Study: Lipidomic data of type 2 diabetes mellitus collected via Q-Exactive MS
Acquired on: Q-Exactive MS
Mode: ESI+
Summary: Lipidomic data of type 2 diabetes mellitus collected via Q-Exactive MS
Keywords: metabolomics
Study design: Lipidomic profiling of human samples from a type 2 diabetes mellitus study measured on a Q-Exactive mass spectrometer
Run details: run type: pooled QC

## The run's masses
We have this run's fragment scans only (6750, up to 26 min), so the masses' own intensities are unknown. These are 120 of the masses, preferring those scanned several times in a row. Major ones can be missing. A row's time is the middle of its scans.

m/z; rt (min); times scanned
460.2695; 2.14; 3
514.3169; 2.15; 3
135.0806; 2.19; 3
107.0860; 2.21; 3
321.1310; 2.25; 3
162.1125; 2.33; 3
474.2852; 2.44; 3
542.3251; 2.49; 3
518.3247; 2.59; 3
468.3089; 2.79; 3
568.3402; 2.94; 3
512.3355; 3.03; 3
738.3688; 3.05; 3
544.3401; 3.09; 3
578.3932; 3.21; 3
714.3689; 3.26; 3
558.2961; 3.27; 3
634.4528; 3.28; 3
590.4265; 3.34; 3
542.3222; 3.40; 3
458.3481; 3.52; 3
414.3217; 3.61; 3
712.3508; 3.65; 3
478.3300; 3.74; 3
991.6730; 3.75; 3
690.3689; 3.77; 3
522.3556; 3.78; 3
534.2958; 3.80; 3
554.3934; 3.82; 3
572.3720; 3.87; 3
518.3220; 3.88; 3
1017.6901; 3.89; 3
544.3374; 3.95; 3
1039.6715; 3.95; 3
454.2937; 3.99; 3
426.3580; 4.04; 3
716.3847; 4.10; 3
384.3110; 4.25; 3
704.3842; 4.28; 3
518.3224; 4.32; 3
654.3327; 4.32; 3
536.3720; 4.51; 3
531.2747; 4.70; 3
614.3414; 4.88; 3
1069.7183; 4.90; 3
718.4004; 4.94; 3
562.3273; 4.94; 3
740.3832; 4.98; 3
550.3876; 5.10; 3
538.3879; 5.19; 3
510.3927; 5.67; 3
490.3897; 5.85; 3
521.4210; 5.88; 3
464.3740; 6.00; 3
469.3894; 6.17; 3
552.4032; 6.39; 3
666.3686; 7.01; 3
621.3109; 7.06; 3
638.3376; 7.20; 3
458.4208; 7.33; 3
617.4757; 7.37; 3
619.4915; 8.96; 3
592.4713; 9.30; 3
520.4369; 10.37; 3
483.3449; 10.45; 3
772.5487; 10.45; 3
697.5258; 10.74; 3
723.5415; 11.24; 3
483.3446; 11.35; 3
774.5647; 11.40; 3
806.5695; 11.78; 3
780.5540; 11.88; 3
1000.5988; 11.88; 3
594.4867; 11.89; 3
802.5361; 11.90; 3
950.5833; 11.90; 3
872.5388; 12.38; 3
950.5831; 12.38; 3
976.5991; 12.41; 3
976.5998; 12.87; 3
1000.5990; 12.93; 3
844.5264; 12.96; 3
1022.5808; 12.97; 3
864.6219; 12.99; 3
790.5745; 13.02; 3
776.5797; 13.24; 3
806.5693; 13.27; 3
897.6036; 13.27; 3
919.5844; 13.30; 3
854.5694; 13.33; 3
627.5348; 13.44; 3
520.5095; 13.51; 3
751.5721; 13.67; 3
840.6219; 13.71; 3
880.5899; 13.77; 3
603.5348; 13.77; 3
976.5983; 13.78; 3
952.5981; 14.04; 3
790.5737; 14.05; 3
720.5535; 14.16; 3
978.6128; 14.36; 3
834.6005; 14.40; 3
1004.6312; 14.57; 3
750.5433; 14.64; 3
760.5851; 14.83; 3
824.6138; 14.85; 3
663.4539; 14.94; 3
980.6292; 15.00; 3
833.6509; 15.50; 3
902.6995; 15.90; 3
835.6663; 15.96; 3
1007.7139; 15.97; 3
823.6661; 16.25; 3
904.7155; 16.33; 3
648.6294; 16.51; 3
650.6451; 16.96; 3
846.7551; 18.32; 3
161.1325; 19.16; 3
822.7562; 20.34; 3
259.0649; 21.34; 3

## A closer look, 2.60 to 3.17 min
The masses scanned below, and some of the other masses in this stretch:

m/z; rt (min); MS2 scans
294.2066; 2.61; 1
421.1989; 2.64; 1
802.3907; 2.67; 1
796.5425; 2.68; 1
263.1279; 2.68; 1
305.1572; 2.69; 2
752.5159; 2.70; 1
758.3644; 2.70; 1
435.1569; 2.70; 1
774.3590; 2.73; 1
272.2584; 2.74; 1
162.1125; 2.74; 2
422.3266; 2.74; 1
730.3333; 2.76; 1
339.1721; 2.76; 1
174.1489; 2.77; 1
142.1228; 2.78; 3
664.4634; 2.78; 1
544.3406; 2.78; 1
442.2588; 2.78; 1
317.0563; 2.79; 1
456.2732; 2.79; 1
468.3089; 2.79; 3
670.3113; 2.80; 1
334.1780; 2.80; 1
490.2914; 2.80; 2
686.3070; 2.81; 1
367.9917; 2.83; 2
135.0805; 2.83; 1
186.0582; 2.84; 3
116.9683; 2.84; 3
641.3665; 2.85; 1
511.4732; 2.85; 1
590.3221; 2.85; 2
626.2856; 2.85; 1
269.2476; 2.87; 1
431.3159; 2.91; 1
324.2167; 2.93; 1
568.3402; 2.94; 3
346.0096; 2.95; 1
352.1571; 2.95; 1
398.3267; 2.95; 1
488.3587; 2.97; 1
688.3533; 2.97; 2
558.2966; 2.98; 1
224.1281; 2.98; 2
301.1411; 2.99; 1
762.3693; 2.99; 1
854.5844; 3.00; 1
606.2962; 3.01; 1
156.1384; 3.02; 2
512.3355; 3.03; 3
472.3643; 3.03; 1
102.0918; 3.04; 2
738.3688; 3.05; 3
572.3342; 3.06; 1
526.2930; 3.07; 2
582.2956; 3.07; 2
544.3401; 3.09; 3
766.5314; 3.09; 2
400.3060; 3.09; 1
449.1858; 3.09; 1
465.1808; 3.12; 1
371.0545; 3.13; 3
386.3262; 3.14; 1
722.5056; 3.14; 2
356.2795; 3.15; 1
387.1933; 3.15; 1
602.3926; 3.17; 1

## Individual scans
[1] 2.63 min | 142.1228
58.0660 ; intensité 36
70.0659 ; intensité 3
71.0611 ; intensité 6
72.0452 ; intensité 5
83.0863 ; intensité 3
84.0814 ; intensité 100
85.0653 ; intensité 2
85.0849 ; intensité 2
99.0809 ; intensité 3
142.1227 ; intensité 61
Ion C8H16NO+, likely [M+H]+ of C8H15NO; structure open. (p = 0.72).
Peak assignments:
- 58.0660 C3H8N+ loss of C5H8O
- 72.0452 C3H6NO+ loss of C5H10
- 84.0814 C5H10N+ loss of C3H6O
- 142.1227 C8H16NO+ (precursor)

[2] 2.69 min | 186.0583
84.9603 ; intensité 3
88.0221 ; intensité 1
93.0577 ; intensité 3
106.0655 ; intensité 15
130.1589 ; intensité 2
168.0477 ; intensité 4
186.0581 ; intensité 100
Tentative composition C8H12NO2S+. (p = 0.62).
Peak assignments:
- 88.0221 C3H6NS+ loss of C5H6O2
- 93.0577 C6H7N+•
- 106.0655 C7H8N+ loss of CH4O2S
- 168.0477 C8H10NOS+ loss of H2O
- 186.0581 C8H12NO2S+ (precursor)

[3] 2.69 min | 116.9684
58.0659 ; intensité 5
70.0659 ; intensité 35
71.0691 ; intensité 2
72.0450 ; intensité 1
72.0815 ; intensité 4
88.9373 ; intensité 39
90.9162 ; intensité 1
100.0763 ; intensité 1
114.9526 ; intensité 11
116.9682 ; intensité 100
Precursor loses C2H4 to 88.9373.

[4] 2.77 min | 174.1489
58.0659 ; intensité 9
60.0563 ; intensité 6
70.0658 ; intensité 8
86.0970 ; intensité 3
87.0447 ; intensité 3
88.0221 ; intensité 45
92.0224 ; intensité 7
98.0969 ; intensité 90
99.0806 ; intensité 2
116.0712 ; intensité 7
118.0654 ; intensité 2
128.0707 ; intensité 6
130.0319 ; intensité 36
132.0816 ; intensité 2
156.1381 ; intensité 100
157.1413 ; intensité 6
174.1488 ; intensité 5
Ion formula C9H20NO2+; adduct and structure open. (p = 1.00).
Peak assignments:
- 58.0659 C3H8N+ loss of C6H12O2
- 70.0658 C4H8N+ loss of C5H12O2
- 98.0969 C6H12N+ loss of C3H8O2
- 116.0712 C5H10NO2+ loss of C4H10
- 156.1381 C9H18NO+ loss of H2O
- 174.1488 C9H20NO2+ (precursor)

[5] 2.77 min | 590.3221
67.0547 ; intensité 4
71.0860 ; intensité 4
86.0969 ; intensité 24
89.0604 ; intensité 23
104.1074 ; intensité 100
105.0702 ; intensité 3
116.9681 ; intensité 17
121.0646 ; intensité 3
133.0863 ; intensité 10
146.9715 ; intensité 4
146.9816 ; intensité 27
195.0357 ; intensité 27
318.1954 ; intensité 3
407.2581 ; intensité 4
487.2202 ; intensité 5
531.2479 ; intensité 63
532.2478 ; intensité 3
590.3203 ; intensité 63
Fragments with one fitting formula: 133.0863 C6H13O3+, 104.1074 C5H14NO+, 89.0604 C4H9O2+, 86.0969 C5H12N+. Often a marker: 104.1074 (choline), 89.0604 (polyethylene glycol unit), 86.0969 (leucine or isoleucine immonium); isomers are possible.

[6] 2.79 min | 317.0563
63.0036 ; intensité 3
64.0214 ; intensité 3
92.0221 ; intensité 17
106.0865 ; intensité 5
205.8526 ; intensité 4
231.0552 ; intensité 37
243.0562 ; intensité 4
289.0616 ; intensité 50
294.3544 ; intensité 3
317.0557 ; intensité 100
Precursor loses CO to 289.0616. Fragments with one fitting formula: 106.0865 C4H12NO2+.

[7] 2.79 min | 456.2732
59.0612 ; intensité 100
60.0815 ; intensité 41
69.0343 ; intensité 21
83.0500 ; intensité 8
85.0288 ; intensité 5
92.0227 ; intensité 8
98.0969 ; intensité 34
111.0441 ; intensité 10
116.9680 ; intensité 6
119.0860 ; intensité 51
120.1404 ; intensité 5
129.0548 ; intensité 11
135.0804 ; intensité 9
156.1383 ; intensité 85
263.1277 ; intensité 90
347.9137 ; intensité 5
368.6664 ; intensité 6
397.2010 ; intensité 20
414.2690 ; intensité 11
Precursor loses C3H9N to 397.2010. Fragments with one fitting formula: 135.0804 C9H11O+, 129.0548 C6H9O3+, 119.0860 C9H11+, 111.0441 C6H7O2+, 98.0969 C6H12N+, 83.0500 C5H7O+.

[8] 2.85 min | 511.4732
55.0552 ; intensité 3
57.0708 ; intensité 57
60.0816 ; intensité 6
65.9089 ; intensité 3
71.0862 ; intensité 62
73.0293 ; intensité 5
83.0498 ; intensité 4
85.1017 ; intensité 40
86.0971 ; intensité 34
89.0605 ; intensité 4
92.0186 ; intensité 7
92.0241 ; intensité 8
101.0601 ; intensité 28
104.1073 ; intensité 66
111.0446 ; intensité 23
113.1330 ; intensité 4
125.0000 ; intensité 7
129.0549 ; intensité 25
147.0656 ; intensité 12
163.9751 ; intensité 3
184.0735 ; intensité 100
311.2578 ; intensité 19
Fragments with one fitting formula: 147.0656 C6H11O4+, 129.0549 C6H9O3+, 111.0446 C6H7O2+, 104.1073 C5H14NO+, 101.0601 C5H9O2+, 86.0971 C5H12N+, 85.1017 C6H13+, 71.0862 C5H11+. Often a marker: 104.1073 (choline); isomers are possible.

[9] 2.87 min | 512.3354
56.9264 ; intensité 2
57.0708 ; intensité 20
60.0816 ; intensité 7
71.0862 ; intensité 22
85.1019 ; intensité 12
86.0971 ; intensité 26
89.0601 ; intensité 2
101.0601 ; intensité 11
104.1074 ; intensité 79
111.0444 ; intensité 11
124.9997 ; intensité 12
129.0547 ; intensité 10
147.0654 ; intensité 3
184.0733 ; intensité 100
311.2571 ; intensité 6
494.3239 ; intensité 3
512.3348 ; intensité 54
A weak lead: LPC 16:0;O, C24H50NO8P, [M+H]+. (p = 0.80).
Peak assignments:
- 57.0708 C4H9+
- 60.0816 C3H10N+
- 71.0862 C5H11+
- 85.1019 C6H13+
- 86.0971 C5H12N+
- 101.0601 C5H9O2+
- 104.1074 C5H14NO+
- 111.0444 C6H7O2+
- 124.9997 C2H6O4P+
- 129.0547 C6H9O3+
- 184.0733 C5H15NO4P+
- 512.3348 C24H51NO8P+ (precursor)

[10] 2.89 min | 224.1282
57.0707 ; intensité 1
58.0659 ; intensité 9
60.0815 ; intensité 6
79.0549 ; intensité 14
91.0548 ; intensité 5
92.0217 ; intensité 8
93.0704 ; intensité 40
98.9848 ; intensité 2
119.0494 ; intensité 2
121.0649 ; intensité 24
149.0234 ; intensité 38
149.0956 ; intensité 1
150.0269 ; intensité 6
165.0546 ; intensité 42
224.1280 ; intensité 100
Tentative composition C12H18NO3+. (p = 0.55).
Peak assignments:
- 58.0659 C3H8N+ loss of C9H10O3
- 60.0815 C3H10N+ loss of C9H8O3
- 79.0549 C6H7+ loss of C6H11NO3
- 91.0548 C7H7+ loss of C5H11NO3
- 93.0704 C7H9+ loss of C5H9NO3
- 119.0494 C8H7O+ loss of C4H11NO2
- 121.0649 C8H9O+ loss of C4H9NO2
- 165.0546 C9H9O3+ loss of C3H9N
- 224.1280 C12H18NO3+ (precursor)

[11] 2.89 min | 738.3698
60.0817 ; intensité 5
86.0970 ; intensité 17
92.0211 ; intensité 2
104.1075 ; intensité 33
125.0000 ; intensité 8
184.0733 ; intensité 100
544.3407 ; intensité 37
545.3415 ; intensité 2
Fragments with one fitting formula: 104.1075 C5H14NO+, 86.0970 C5H12N+. Often a marker: 104.1075 (choline); isomers are possible.

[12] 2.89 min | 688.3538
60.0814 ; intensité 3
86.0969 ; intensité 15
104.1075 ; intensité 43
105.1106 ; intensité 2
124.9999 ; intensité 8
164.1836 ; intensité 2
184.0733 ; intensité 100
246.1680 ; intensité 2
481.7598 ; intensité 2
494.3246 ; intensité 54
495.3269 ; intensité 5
Fragments with one fitting formula: 104.1075 C5H14NO+, 86.0969 C5H12N+. Often a marker: 104.1075 (choline); isomers are possible.

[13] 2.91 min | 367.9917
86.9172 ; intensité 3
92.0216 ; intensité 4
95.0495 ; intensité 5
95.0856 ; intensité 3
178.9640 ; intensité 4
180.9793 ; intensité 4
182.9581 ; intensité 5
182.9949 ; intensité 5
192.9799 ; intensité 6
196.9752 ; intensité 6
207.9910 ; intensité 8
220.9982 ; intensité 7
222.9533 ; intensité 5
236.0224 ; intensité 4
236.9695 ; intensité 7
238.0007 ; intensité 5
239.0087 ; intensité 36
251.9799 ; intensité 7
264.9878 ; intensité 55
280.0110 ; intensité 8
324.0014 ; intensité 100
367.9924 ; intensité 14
Probably not a sample metabolite as such: iron adduct ion, FeC9H14NO11+. (p = 0.81)

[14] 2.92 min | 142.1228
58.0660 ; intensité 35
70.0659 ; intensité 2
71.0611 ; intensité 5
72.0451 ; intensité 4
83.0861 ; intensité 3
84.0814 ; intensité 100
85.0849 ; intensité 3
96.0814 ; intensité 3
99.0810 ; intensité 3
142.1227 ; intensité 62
Ion C8H16NO+, likely [M+H]+ of C8H15NO; structure open. (p = 0.72).
Peak assignments:
- 58.0660 C3H8N+ loss of C5H8O
- 72.0451 C3H6NO+ loss of C5H10
- 84.0814 C5H10N+ loss of C3H6O
- 142.1227 C8H16NO+ (precursor)

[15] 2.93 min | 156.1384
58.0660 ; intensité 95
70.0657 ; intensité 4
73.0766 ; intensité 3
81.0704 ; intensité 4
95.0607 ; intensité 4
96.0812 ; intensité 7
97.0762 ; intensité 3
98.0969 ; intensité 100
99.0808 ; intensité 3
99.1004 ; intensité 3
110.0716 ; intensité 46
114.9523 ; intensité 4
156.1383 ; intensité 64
[M+H]+ of C9H17NO; best candidate, uncertain: Triacetonamine, CC1(C)CC(=O)CC(C)(C)N1. (p = 0.65).
Peak assignments:
- 58.0660 C3H8N+ loss of C6H10O
- 70.0657 C4H8N+ loss of C5H10O
- 96.0812 C6H10N+ loss of C3H8O
- 98.0969 C6H12N+ loss of C3H6O
- 156.1383 C9H18NO+ (precursor)
Candidates for C9H17NO [M+H]+, with the chance of each:
- Triacetonamine, CC1(C)CC(=O)CC(C)(C)N1 0.65
- other 0.35

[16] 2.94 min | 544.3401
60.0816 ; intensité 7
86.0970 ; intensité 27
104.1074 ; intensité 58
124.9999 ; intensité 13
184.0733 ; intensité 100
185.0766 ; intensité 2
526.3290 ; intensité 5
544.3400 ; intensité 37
Fragments are those of a lysophosphatidylcholine. Mass fits LPC 20:4, C28H50NO7P, as [M+H]+.
Peak assignments:
- 60.0816 C3H10N+
- 86.0970 C5H12N+
- 104.1074 C5H14NO+
- 124.9999 C2H6O4P+
- 184.0733 C5H15NO4P+
- 544.3400 C28H51NO7P+ (precursor)

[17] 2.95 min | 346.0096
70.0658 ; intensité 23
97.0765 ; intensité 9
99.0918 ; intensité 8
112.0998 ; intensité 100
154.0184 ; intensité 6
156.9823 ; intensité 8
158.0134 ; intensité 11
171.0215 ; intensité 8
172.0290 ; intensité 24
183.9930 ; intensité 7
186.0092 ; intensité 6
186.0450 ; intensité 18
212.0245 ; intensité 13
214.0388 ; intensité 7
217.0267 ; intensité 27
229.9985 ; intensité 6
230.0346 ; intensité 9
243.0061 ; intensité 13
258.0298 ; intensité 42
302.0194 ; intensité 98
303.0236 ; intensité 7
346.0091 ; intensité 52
Fragments with one fitting formula: 99.0918 C5H11N2+, 97.0765 C5H9N2+, 70.0658 C4H8N+. Often a marker: 70.0658 (proline immonium); isomers are possible.

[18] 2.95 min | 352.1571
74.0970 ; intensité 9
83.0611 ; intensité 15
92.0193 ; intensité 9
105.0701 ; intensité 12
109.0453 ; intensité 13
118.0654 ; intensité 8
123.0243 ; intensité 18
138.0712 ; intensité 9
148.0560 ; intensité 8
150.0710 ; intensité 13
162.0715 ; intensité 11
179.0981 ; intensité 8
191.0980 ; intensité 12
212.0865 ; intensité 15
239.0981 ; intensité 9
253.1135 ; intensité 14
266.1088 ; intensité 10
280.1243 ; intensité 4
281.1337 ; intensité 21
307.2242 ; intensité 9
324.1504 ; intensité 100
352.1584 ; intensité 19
Fragments with one fitting formula: 118.0654 C8H8N+, 105.0701 C8H9+, 83.0611 C4H7N2+, 74.0970 C4H12N+.

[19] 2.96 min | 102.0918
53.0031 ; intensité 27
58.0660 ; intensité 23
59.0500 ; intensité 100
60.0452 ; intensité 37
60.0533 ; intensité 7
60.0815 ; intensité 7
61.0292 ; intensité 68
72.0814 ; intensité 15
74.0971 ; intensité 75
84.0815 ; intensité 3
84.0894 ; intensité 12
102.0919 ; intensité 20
Tentative composition C5H12NO+. (p = 0.90).
Peak assignments:
- 58.0660 C3H8N+ loss of C2H4O
- 59.0500 C3H7O+ loss of C2H5N
- 60.0452 C2H6NO+ loss of C3H6
- 60.0815 C3H10N+ loss of C2H2O
- 72.0814 C4H10N+ loss of CH2O
- 74.0971 C4H12N+ loss of CO
- 102.0919 C5H12NO+ (precursor)

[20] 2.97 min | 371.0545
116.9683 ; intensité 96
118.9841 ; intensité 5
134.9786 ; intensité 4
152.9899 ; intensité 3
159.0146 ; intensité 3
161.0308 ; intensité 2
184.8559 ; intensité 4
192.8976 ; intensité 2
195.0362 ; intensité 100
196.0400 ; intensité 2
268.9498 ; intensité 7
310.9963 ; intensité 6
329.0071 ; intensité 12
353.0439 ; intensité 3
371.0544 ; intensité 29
Reads as metal adduct ion. (p = 0.78)

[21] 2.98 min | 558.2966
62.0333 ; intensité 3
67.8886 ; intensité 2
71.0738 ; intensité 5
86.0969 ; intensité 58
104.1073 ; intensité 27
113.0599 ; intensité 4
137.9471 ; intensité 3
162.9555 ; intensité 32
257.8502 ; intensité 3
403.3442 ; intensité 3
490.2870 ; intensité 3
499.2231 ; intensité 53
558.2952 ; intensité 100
Tentative composition C26H50KNO7P+. A better scan would help confirm this. (p = 0.72).
Peak assignments:
- 86.0969 C5H12N+
- 104.1073 C5H14NO+
- 113.0599 C6H9O2+
- 162.9555 C2H5KO4P+
- 499.2231 C23H41KO7P+ loss of C3H9N
- 558.2952 C26H50KNO7P+ (precursor)

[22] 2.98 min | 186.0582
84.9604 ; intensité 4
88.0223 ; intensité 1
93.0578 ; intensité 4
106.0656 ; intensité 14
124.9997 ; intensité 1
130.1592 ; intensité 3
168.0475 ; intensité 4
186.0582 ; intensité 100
Tentative composition C8H12NO2S+. (p = 0.62).
Peak assignments:
- 88.0223 C3H6NS+ loss of C5H6O2
- 93.0578 C6H7N+•
- 106.0656 C7H8N+ loss of CH4O2S
- 168.0475 C8H10NOS+ loss of H2O
- 186.0582 C8H12NO2S+ (precursor)

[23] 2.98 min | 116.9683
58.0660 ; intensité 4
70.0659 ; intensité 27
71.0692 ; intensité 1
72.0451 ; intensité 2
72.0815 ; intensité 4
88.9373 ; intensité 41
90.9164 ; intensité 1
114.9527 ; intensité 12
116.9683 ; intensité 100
Reads as inorganic or metal-containing ion. A better scan would help confirm this. (p = 0.78)

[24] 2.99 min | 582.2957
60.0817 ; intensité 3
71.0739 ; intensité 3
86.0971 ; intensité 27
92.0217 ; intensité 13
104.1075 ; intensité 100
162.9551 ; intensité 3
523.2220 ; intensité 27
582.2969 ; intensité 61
Elutes with scan 16, and the two masses fit one molecule, C28H50NO7P, as [M+H]+ there and [M+K]+ here. That would make the ion C28H50KNO7P+.
Peak assignments:
- 86.0971 C5H12N+
- 104.1075 C5H14NO+
- 582.2969 C28H50KNO7P+ (precursor)

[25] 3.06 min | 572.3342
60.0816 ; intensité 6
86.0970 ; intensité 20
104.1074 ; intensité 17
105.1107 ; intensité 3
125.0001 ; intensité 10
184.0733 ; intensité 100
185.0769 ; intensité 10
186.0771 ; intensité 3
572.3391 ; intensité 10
Tentative composition C29H51NO8P+. (p = 0.50).
Peak assignments:
- 60.0816 C3H10N+
- 86.0970 C5H12N+
- 104.1074 C5H14NO+
- 125.0001 C2H6O4P+
- 184.0733 C5H15NO4P+
- 572.3391 C29H51NO8P+ (precursor)

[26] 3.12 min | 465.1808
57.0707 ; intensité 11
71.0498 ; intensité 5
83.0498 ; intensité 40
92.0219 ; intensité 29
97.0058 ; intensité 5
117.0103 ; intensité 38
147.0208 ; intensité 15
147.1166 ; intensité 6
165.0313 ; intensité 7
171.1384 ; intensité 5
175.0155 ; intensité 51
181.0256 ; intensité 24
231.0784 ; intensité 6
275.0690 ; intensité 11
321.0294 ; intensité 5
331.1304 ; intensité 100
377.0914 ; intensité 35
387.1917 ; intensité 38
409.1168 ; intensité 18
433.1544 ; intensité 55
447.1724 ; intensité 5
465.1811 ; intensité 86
Fragments with one fitting formula: 171.1384 C10H19O2+, 83.0498 C5H7O+, 71.0498 C4H7O+.

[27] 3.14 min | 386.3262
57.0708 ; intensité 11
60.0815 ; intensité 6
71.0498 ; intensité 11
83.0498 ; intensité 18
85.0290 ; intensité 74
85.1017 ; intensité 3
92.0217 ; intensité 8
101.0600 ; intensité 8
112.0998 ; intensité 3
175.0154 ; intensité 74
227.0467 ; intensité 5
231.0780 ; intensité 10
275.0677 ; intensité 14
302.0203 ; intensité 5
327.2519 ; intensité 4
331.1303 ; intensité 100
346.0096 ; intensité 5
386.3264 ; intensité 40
Ion formula C22H44NO4+; adduct and structure open. A better scan would help confirm this. Much of the strong signal is not assigned to this ion.

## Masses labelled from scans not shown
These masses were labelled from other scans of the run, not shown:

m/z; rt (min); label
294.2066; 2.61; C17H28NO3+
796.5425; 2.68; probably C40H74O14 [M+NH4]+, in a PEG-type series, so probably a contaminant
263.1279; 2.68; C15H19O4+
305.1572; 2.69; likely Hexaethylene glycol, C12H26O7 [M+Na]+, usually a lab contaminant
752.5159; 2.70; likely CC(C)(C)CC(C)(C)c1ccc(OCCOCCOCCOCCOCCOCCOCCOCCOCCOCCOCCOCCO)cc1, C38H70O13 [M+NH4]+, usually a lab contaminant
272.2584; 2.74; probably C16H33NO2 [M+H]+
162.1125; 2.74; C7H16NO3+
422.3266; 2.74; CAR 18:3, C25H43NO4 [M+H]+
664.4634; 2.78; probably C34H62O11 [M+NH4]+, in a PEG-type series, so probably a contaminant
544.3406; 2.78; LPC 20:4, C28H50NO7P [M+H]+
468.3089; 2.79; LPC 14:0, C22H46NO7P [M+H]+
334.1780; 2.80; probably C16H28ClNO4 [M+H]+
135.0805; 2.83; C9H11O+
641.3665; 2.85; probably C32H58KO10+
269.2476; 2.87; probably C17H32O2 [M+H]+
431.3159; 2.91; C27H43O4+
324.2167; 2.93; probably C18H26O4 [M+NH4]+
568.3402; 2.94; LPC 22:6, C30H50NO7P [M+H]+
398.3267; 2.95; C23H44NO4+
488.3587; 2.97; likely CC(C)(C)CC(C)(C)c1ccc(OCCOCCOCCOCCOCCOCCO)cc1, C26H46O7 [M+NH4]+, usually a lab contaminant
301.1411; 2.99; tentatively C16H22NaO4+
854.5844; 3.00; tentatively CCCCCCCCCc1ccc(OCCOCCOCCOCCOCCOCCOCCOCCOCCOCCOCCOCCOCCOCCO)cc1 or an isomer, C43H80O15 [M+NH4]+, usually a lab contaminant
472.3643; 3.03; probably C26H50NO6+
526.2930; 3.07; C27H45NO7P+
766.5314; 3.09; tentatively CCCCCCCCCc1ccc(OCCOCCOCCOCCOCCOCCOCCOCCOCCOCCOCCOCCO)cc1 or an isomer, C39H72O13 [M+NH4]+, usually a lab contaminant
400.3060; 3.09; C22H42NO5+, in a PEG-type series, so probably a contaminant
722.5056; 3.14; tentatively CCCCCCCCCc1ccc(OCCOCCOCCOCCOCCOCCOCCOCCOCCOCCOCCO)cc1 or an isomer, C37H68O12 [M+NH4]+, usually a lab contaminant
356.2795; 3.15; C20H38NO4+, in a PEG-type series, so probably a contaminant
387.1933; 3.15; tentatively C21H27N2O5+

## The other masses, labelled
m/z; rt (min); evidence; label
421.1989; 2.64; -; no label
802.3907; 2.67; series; probably a PEG-type polymer or detergent, in a series 44.026 Da apart in neutral mass
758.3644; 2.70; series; probably a PEG-type polymer or detergent, in a series 44.026 Da apart in neutral mass
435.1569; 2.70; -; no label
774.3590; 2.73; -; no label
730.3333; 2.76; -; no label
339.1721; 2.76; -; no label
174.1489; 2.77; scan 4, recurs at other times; C9H20NO2+ (perhaps background, or a peak's tail)
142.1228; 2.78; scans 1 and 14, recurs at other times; probably C8H15NO [M+H]+ (perhaps background, or a peak's tail)
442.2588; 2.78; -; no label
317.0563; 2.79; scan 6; no label
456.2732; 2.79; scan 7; no label
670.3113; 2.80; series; probably a PEG-type polymer or detergent, in a series 44.026 Da apart in neutral mass
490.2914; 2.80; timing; probably [M+Na]+ of the molecule that gives 468.3089 (LPC 14:0)
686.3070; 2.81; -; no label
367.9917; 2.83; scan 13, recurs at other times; probably an iron adduct ion (perhaps background, or a peak's tail)
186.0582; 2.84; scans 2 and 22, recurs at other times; tentatively C8H12NO2S+ (perhaps background, or a peak's tail)
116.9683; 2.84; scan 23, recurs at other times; probably an inorganic or metal-containing ion (perhaps background, or a peak's tail)
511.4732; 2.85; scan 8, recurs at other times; no label (perhaps background, or a peak's tail)
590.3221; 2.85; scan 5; no label
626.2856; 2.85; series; probably a PEG-type polymer or detergent, in a series 44.026 Da apart in neutral mass
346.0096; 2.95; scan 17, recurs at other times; no label (perhaps background, or a peak's tail)
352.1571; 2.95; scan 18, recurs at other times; no label (perhaps background, or a peak's tail)
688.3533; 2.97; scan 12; no label
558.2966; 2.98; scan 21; tentatively C26H50KNO7P+
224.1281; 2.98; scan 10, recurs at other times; tentatively C12H18NO3+ (perhaps background, or a peak's tail)
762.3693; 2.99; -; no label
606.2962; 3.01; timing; probably [M+K]+ of the molecule that gives 568.3402 (LPC 22:6)
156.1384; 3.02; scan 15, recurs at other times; tentatively Triacetonamine, C9H17NO [M+H]+, usually a lab contaminant (perhaps background, or a peak's tail)
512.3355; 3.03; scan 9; tentatively LPC 16:0;O, C24H50NO8P [M+H]+
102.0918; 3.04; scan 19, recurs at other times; tentatively C5H12NO+ (perhaps background, or a peak's tail)
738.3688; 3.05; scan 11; no label
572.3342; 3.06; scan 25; tentatively C29H51NO8P+
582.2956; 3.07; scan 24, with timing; probably [M+K]+ of the molecule that gives 544.3401 (LPC 20:4)
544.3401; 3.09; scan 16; LPC 20:4, C28H50NO7P [M+H]+
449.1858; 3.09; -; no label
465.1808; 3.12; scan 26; no label
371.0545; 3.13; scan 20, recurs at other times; probably a metal adduct ion (perhaps background, or a peak's tail)
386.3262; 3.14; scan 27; probably C22H44NO4+ (the spectrum may be mixed)
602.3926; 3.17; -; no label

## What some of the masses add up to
- At 2.79 min, 2 masses probably come from one molecule, LPC 14:0 (C22H46NO7P): 468.3089 [M+H]+ and 490.2914 [M+Na]+.
- At 2.94 min, 2 masses probably come from one molecule, LPC 22:6 (C30H50NO7P): 568.3402 [M+H]+ and 606.2962 [M+K]+.
- At 3.09 min, 2 masses probably come from one molecule, LPC 20:4 (C28H50NO7P): 544.3401 [M+H]+ and 582.2956 [M+K]+.